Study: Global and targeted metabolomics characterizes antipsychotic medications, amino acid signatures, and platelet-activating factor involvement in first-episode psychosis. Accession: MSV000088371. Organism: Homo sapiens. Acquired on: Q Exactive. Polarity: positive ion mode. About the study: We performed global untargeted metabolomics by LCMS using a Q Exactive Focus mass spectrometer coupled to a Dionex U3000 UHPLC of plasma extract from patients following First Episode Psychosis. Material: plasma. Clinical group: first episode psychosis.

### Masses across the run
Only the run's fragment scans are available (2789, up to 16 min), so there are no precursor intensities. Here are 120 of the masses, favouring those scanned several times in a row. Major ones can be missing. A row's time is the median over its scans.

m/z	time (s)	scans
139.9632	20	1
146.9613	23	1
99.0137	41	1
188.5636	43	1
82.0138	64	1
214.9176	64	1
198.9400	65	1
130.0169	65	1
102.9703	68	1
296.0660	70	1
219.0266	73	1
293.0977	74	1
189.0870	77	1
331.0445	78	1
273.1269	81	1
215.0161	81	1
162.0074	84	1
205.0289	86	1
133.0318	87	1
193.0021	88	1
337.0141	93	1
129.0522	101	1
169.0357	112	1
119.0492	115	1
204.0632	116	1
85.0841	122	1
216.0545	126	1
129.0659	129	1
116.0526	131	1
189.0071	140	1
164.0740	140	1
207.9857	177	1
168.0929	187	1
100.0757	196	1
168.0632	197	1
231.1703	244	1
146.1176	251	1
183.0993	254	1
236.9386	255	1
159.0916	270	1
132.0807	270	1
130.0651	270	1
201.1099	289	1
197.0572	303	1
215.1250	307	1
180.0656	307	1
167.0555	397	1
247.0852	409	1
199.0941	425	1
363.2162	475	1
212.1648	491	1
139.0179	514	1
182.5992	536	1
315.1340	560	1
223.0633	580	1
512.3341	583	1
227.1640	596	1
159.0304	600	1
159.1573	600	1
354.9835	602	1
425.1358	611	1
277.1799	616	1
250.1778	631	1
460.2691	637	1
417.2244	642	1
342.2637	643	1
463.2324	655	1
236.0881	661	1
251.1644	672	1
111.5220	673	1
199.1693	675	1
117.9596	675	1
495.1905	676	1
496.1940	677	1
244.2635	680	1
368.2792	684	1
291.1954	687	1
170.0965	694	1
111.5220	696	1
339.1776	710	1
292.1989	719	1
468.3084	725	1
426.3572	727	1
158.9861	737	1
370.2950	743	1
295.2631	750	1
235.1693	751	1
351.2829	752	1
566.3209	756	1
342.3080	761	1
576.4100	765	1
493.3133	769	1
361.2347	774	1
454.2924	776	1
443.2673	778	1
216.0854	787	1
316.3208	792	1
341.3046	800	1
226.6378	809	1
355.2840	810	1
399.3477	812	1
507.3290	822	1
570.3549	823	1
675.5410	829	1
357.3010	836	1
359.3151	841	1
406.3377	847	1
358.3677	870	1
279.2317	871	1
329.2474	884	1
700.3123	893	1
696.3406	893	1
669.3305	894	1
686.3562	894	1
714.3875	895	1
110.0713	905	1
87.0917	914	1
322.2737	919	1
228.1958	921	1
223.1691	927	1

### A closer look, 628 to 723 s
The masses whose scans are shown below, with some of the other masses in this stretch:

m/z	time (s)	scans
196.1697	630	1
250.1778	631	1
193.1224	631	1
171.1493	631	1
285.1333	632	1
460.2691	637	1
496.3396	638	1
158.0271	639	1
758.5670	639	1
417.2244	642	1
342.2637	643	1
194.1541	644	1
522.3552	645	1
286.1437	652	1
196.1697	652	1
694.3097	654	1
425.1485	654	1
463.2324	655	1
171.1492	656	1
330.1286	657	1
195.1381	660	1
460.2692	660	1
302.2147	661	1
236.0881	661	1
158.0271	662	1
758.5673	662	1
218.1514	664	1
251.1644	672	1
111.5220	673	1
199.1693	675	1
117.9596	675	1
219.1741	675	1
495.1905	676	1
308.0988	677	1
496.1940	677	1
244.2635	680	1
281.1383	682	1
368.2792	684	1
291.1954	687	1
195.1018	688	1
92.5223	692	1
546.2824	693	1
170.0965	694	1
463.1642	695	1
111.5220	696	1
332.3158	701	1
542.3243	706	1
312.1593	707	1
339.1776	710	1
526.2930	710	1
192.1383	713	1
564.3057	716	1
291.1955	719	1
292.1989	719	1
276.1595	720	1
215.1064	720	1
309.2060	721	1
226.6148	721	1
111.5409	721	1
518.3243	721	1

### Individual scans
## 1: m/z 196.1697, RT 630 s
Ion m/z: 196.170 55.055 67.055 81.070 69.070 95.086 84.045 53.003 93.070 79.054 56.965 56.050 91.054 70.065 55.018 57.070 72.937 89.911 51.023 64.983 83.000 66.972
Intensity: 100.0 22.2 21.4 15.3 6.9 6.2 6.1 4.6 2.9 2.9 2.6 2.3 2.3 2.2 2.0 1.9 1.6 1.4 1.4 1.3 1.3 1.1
Likely formula C12H21NO ([M+H]+, ion C12H22NO+).
Fragment ions:
  51.023 C4H3+
  53.003 C3HO+
  55.018 C3H3O+
  55.055 C4H7+
  56.050 C3H6N+
  57.070 C4H9+
  67.055 C5H7+
  69.070 C5H9+
  70.065 C4H8N+
  79.054 C6H7+
  81.070 C6H9+
  84.045 C4H6NO+
  91.054 C7H7+
  93.070 C7H9+
  95.086 C7H11+
  196.170 C12H22NO+ precursor
Structure candidates for C12H21NO [M+H]+, most likely first:
  5-[(E)-oct-1-enyl]pyrrolidin-2-one, CCCCCCC=CC1CCC(=O)N1 0.16
  none of these 0.84

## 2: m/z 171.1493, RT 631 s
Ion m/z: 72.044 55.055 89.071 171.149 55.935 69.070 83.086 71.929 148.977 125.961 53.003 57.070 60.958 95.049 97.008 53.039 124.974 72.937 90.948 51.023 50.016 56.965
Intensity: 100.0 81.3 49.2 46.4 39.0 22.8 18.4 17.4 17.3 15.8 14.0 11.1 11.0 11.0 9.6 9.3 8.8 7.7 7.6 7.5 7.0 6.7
Likely formula C9H18N2O ([M+H]+, ion C9H19N2O+).
Fragment ions:
  51.023 C4H3+
  53.003 C3HO+
  53.039 C4H5+
  55.055 C4H7+
  57.070 C4H9+
  69.070 C5H9+
  72.044 C3H6NO+ (C6H13N lost)
  83.086 C6H11+ (C3H8N2O lost)
  89.071 C3H9N2O+ (C6H10 lost)
  171.149 C9H19N2O+ precursor
Structure candidates for C9H18N2O [M+H]+, most likely first:
  3-Cyclohexyl-1,1-dimethylurea, CN(C)C(=O)NC1CCCCC1 0.31
  N,N,4,4,6-pentamethyl-5,6-dihydro-1,3-oxazin-2-amine, CC1CC(C)(C)N=C(N(C)C)O1 0.03
  none of these 0.66

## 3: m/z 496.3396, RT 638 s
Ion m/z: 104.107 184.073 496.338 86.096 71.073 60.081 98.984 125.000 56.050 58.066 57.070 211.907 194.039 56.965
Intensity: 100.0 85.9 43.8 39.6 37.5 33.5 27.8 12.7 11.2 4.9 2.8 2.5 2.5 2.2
Fragments are those of a lysophosphatidylcholine. Mass fits LPC 16:0, C24H50NO7P, as [M+H]+.
Fragment ions:
  56.050 C3H6N+
  58.066 C3H8N+
  60.081 C3H10N+
  86.096 C5H12N+
  98.984 H4O4P+
  104.107 C5H14NO+
  125.000 C2H6O4P+
  184.073 C5H15NO4P+
  496.338 C24H51NO7P+ precursor

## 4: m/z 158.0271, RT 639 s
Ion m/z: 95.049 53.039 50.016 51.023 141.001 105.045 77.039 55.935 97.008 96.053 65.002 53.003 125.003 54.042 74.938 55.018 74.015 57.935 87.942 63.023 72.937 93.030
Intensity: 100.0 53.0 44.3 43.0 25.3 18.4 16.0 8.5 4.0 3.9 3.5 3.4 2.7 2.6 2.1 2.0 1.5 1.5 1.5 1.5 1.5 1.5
[M+H]+ of C6H7NO2S. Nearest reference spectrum Benzenesulfonamide, NS(=O)(=O)c1ccccc1; the fit is partial, so an isomer is as likely.
Fragment ions:
  50.016 C4H2+•
  51.023 C4H3+
  53.039 C4H5+
  55.018 C3H3O+
  65.002 C4HO+ (C2H7NOS lost)
  77.039 C6H5+ (H3NO2S lost)
  95.049 C6H7O+ (HNOS lost)

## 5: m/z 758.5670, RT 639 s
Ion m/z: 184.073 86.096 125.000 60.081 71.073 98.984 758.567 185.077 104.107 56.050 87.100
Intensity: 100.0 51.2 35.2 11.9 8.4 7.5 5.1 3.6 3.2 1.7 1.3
phosphatidylcholine; PC 34:2; C42H80NO8P; [M+H]+. Only the total of carbons and double bonds is known.
Fragment ions:
  60.081 C3H10N+
  86.096 C5H12N+
  98.984 H4O4P+
  125.000 C2H6O4P+
  184.073 C5H15NO4P+
  758.567 C42H81NO8P+ precursor

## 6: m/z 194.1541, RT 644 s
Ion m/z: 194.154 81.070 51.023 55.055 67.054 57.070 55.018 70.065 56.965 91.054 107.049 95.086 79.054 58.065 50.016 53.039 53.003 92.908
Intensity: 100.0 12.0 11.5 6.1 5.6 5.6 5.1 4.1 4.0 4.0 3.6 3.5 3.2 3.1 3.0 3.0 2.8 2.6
Ion formula C12H20NO+; adduct and structure open.
Fragment ions:
  50.016 C4H2+•
  51.023 C4H3+
  53.003 C3HO+
  53.039 C4H5+
  55.018 C3H3O+
  55.055 C4H7+
  57.070 C4H9+
  58.065 C3H8N+
  67.054 C5H7+
  70.065 C4H8N+
  79.054 C6H7+
  81.070 C6H9+
  91.054 C7H7+
  95.086 C7H11+ (C5H9NO lost)
  107.049 C7H7O+ (C5H13N lost)
  194.154 C12H20NO+ precursor
Structure candidates for C12H19NO [M+H]+, most likely first:
  1-azatricyclo[7.3.1.05,13]tridecan-2-one, O=C1CCC2CCCC3CCCN1C32 0.18
  none of these 0.82

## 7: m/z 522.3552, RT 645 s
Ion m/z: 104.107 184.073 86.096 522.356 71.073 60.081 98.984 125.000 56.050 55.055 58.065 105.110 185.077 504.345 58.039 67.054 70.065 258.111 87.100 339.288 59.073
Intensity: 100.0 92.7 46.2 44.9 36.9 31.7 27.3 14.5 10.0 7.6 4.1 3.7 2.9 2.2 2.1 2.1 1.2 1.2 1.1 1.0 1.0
LPC 18:1, C26H52NO7P, [M+H]+; lysophosphatidylcholine by its class-specific fragments. The chain is known only by its carbons and double bonds.
Fragment ions:
  55.055 C4H7+
  56.050 C3H6N+
  58.065 C3H8N+
  60.081 C3H10N+
  86.096 C5H12N+
  98.984 H4O4P+
  104.107 C5H14NO+
  125.000 C2H6O4P+
  184.073 C5H15NO4P+
  522.356 C26H53NO7P+ precursor

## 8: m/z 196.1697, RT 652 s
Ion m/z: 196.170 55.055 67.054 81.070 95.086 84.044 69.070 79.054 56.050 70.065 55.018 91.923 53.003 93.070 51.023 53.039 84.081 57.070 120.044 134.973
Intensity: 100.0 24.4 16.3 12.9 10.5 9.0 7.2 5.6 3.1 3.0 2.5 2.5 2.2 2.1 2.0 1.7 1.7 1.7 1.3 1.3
Likely formula C12H21NO ([M+H]+, ion C12H22NO+).
Fragment ions:
  51.023 C4H3+
  53.003 C3HO+
  53.039 C4H5+
  55.018 C3H3O+
  55.055 C4H7+
  56.050 C3H6N+
  57.070 C4H9+
  67.054 C5H7+
  69.070 C5H9+
  70.065 C4H8N+
  79.054 C6H7+
  81.070 C6H9+
  84.044 C4H6NO+
  84.081 C5H10N+
  93.070 C7H9+
  95.086 C7H11+
  196.170 C12H22NO+ precursor
Structure candidates for C12H21NO [M+H]+, most likely first:
  5-[(E)-oct-1-enyl]pyrrolidin-2-one, CCCCCCC=CC1CCC(=O)N1 0.16
  none of these 0.84

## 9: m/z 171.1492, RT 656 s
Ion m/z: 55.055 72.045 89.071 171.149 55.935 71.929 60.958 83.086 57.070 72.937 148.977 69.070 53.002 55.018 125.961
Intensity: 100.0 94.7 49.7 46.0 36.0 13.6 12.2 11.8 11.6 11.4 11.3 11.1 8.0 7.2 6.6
Likely formula C9H18N2O ([M+H]+, ion C9H19N2O+).
Fragment ions:
  53.002 C3HO+
  55.018 C3H3O+
  55.055 C4H7+
  57.070 C4H9+
  69.070 C5H9+
  72.045 C3H6NO+ (C6H13N lost)
  83.086 C6H11+ (C3H8N2O lost)
  89.071 C3H9N2O+ (C6H10 lost)
  171.149 C9H19N2O+ precursor
Structure candidates for C9H18N2O [M+H]+, most likely first:
  3-Cyclohexyl-1,1-dimethylurea, CN(C)C(=O)NC1CCCCC1 0.30
  N,N,4,4,6-pentamethyl-5,6-dihydro-1,3-oxazin-2-amine, CC1CC(C)(C)N=C(N(C)C)O1 0.03
  none of these 0.67

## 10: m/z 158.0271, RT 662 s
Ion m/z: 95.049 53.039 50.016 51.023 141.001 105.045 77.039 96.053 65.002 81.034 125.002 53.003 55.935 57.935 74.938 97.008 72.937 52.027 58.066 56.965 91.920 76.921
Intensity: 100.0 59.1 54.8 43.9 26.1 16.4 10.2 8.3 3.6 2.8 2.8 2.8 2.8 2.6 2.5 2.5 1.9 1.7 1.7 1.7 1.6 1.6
Level 3: C6H7NO2S | [M+H]+ | Benzenesulfonamide or isomer | NS(=O)(=O)c1ccccc1.
Fragment ions:
  50.016 C4H2+•
  51.023 C4H3+
  53.039 C4H5+
  65.002 C4HO+ (C2H7NOS lost)
  77.039 C6H5+ (H3NO2S lost)
  81.034 C5H5O+ (CH3NOS lost)
  95.049 C6H7O+ (HNOS lost)

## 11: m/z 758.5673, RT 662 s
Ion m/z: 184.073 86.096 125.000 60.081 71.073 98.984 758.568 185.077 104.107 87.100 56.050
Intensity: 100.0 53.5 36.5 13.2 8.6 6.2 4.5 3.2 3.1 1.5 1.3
Fragments are those of a phosphatidylcholine. Mass fits PC 34:2, C42H80NO8P, as [M+H]+. Only the total of carbons and double bonds is known.
Fragment ions:
  60.081 C3H10N+
  86.096 C5H12N+
  98.984 H4O4P+
  125.000 C2H6O4P+
  184.073 C5H15NO4P+
  758.568 C42H81NO8P+ precursor

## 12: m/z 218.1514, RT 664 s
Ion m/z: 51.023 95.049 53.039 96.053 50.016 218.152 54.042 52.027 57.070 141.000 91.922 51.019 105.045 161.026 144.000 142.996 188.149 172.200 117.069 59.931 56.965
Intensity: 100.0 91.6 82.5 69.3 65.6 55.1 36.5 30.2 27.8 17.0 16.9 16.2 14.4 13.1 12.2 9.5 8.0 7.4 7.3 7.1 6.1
Ion formula C12H21NNaO+; adduct and structure open. This ion alone may not settle the call.
Fragment ions:
  50.016 C4H2+•
  51.023 C4H3+
  53.039 C4H5+
  57.070 C4H9+
  95.049 C6H7O+
  218.152 C12H21NNaO+ precursor

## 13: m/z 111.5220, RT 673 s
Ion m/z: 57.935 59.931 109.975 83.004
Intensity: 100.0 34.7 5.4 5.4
Likely inorganic or metal-containing ion.

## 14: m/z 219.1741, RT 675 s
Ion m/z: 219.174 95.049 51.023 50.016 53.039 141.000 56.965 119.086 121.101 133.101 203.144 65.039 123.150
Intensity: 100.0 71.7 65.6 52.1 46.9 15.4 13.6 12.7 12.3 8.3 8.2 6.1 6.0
Ion formula C15H23O+; adduct and structure open.
Fragment ions:
  50.016 C4H2+•
  51.023 C4H3+
  53.039 C4H5+
  65.039 C5H5+
  95.049 C6H7O+
  119.086 C9H11+
  121.101 C9H13+ (C6H10O lost)
  133.101 C10H13+ (C5H10O lost)
  203.144 C14H19O+ (CH4 lost)
  219.174 C15H23O+ precursor

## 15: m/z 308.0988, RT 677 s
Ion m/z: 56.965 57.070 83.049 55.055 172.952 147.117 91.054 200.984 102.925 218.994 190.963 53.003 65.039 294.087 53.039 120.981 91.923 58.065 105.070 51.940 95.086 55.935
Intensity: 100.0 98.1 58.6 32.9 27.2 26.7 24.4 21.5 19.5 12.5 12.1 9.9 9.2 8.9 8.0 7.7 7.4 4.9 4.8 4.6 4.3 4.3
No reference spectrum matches. Formula: undetermined. Small ions: 91.054 C7H7+, 83.049 C5H7O+, 65.039 C5H5+, 57.070 C4H9+, 55.055 C4H7+, 53.039 C4H5+.

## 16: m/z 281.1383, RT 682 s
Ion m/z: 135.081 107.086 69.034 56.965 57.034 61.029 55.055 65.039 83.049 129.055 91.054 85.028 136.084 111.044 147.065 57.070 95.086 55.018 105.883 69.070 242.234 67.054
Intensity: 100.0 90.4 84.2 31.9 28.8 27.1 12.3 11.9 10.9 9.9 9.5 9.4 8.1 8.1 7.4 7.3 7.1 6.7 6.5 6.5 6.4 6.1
Ion formula C15H21O5+; adduct and structure open.
Fragment ions:
  55.018 C3H3O+
  55.055 C4H7+
  57.034 C3H5O+
  57.070 C4H9+
  61.029 C2H5O2+
  65.039 C5H5+
  67.054 C5H7+
  69.034 C4H5O+
  69.070 C5H9+
  83.049 C5H7O+
  85.028 C4H5O2+
  91.054 C7H7+
  95.086 C7H11+
  107.086 C8H11+
  111.044 C6H7O2+
  129.055 C6H9O3+
  135.081 C9H11O+
  147.065 C6H11O4+
Structure candidates for C15H22O6 [M+H-H2O]+, most likely first:
  Cc1ccc(C2OC(CO)C(O)C(C(O)CO)O2)cc1C 0.18
  Cc1ccc(C2OCC(O)C(C(O)C(O)CO)O2)cc1C 0.08
  none of these 0.74

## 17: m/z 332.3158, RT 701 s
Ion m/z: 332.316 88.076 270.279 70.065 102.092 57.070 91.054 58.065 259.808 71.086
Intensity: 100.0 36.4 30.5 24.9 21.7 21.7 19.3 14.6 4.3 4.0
Ion formula C19H42NO3+; adduct and structure open.
Fragment ions:
  57.070 C4H9+
  58.065 C3H8N+
  70.065 C4H8N+
  71.086 C5H11+
  88.076 C4H10NO+
  91.054 C7H7+
  102.092 C5H12NO+
  270.279 C17H36NO+ (C2H6O2 lost)
  332.316 C19H42NO3+ precursor

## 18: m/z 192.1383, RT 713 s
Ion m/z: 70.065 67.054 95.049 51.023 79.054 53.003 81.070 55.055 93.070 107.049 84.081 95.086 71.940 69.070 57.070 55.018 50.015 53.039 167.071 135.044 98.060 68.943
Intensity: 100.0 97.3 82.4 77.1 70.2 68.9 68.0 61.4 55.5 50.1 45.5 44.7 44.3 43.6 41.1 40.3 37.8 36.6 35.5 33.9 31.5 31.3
Ion formula C12H18NO+; adduct and structure open.
Fragment ions:
  50.015 C4H2+•
  51.023 C4H3+
  53.003 C3HO+
  53.039 C4H5+
  55.018 C3H3O+
  55.055 C4H7+
  57.070 C4H9+
  67.054 C5H7+
  69.070 C5H9+
  70.065 C4H8N+
  79.054 C6H7+
  81.070 C6H9+
  84.081 C5H10N+
  93.070 C7H9+ (C5H9NO lost)
  95.049 C6H7O+ (C6H11N lost)
  95.086 C7H11+ (C5H7NO lost)
  98.060 C5H8NO+ (C7H10 lost)
  107.049 C7H7O+ (C5H11N lost)

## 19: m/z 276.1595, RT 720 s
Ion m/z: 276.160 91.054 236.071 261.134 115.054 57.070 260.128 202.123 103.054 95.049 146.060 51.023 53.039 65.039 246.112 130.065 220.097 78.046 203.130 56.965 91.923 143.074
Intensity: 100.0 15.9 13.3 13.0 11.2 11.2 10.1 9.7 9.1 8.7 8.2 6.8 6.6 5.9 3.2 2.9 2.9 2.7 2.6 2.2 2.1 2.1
Likely formula C16H21NO3 ([M+H]+, ion C16H22NO3+). Likely class: Benzoxazoles.
Fragment ions:
  51.023 C4H3+
  53.039 C4H5+
  57.070 C4H9+
  65.039 C5H5+
  78.046 C6H6+•
  91.054 C7H7+
  95.049 C6H7O+
  103.054 C8H7+
  115.054 C9H7+
  130.065 C9H8N+
  143.074 C10H9N+•
  146.060 C9H8NO+
  202.123 C13H16NO+ (C3H6O2 lost)
  203.130 C13H17NO+•
  220.097 C12H14NO3+ (C4H8 lost)
  246.112 C14H16NO3+ (C2H6 lost)
  260.128 C15H18NO3+ (CH4 lost)
  276.160 C16H22NO3+ precursor

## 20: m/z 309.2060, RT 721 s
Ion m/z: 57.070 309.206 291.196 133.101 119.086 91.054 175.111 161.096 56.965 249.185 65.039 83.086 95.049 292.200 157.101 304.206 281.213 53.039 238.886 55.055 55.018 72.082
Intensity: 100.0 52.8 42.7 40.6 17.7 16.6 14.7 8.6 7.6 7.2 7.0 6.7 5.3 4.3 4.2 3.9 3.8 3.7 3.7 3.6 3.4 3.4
Ion formula C18H29O4+; adduct and structure open.
Fragment ions:
  57.070 C4H9+
  65.039 C5H5+
  83.086 C6H11+
  91.054 C7H7+
  95.049 C6H7O+
  119.086 C9H11+
  133.101 C10H13+
  157.101 C12H13+
  161.096 C11H13O+
  175.111 C12H15O+
  249.185 C16H25O2+ (C2H4O2 lost)
  291.196 C18H27O3+ (H2O lost)
  309.206 C18H29O4+ precursor

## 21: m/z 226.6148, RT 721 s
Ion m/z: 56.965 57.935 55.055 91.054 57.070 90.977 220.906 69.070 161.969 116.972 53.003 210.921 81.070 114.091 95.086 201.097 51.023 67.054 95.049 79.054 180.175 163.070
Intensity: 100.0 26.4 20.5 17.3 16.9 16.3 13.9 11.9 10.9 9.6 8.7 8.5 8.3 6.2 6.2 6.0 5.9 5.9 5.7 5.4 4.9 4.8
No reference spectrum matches. Formula: undetermined.

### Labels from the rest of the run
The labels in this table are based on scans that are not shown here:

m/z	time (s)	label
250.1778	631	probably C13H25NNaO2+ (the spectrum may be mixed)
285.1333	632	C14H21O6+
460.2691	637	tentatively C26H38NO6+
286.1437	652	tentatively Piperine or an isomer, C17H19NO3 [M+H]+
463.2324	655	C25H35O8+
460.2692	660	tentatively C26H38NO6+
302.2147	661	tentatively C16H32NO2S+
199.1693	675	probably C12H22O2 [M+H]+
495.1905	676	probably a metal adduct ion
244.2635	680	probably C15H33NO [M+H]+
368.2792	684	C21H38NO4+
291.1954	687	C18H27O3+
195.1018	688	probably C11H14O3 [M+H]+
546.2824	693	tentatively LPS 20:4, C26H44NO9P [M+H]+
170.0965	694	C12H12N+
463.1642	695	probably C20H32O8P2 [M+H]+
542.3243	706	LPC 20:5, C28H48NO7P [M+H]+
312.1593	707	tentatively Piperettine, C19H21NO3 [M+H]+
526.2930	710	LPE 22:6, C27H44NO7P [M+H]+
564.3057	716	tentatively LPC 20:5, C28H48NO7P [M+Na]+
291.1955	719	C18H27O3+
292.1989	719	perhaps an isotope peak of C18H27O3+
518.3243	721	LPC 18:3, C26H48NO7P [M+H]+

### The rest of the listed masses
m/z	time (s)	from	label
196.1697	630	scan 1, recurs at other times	probably C12H21NO [M+H]+ (perhaps background, or a peak's tail)
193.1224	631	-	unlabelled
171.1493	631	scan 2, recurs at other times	probably C9H18N2O [M+H]+ (perhaps background, or a peak's tail)
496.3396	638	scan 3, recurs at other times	LPC 16:0, C24H50NO7P [M+H]+ (perhaps background, or a peak's tail)
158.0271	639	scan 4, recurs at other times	tentatively Benzenesulfonamide or an isomer, C6H7NO2S [M+H]+ (perhaps background, or a peak's tail)
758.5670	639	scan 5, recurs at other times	PC 34:2, C42H80NO8P [M+H]+ (perhaps background, or a peak's tail)
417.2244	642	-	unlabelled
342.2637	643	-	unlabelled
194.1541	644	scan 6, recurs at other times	C12H20NO+ (perhaps background, or a peak's tail)
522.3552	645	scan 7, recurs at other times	LPC 18:1, C26H52NO7P [M+H]+ (perhaps background, or a peak's tail)
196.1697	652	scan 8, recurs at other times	probably C12H21NO [M+H]+ (perhaps background, or a peak's tail)
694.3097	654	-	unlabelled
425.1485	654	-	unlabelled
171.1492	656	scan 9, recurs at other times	probably C9H18N2O [M+H]+ (perhaps background, or a peak's tail)
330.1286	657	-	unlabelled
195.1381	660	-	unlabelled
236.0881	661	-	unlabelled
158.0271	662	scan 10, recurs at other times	tentatively Benzenesulfonamide or an isomer, C6H7NO2S [M+H]+ (perhaps background, or a peak's tail)
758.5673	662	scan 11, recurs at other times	PC 34:2, C42H80NO8P [M+H]+ (perhaps background, or a peak's tail)
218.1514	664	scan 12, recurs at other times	probably C12H21NNaO+ (perhaps background, or a peak's tail)
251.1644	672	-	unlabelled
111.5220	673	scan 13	probably an inorganic or metal-containing ion
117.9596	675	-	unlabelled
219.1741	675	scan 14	C15H23O+
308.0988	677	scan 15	unlabelled
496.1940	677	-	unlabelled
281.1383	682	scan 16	C15H21O5+
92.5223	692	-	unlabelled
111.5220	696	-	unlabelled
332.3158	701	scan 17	C19H42NO3+
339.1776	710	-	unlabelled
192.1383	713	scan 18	C12H18NO+
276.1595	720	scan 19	probably C16H21NO3 [M+H]+
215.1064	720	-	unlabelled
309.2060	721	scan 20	C18H29O4+
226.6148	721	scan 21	unlabelled
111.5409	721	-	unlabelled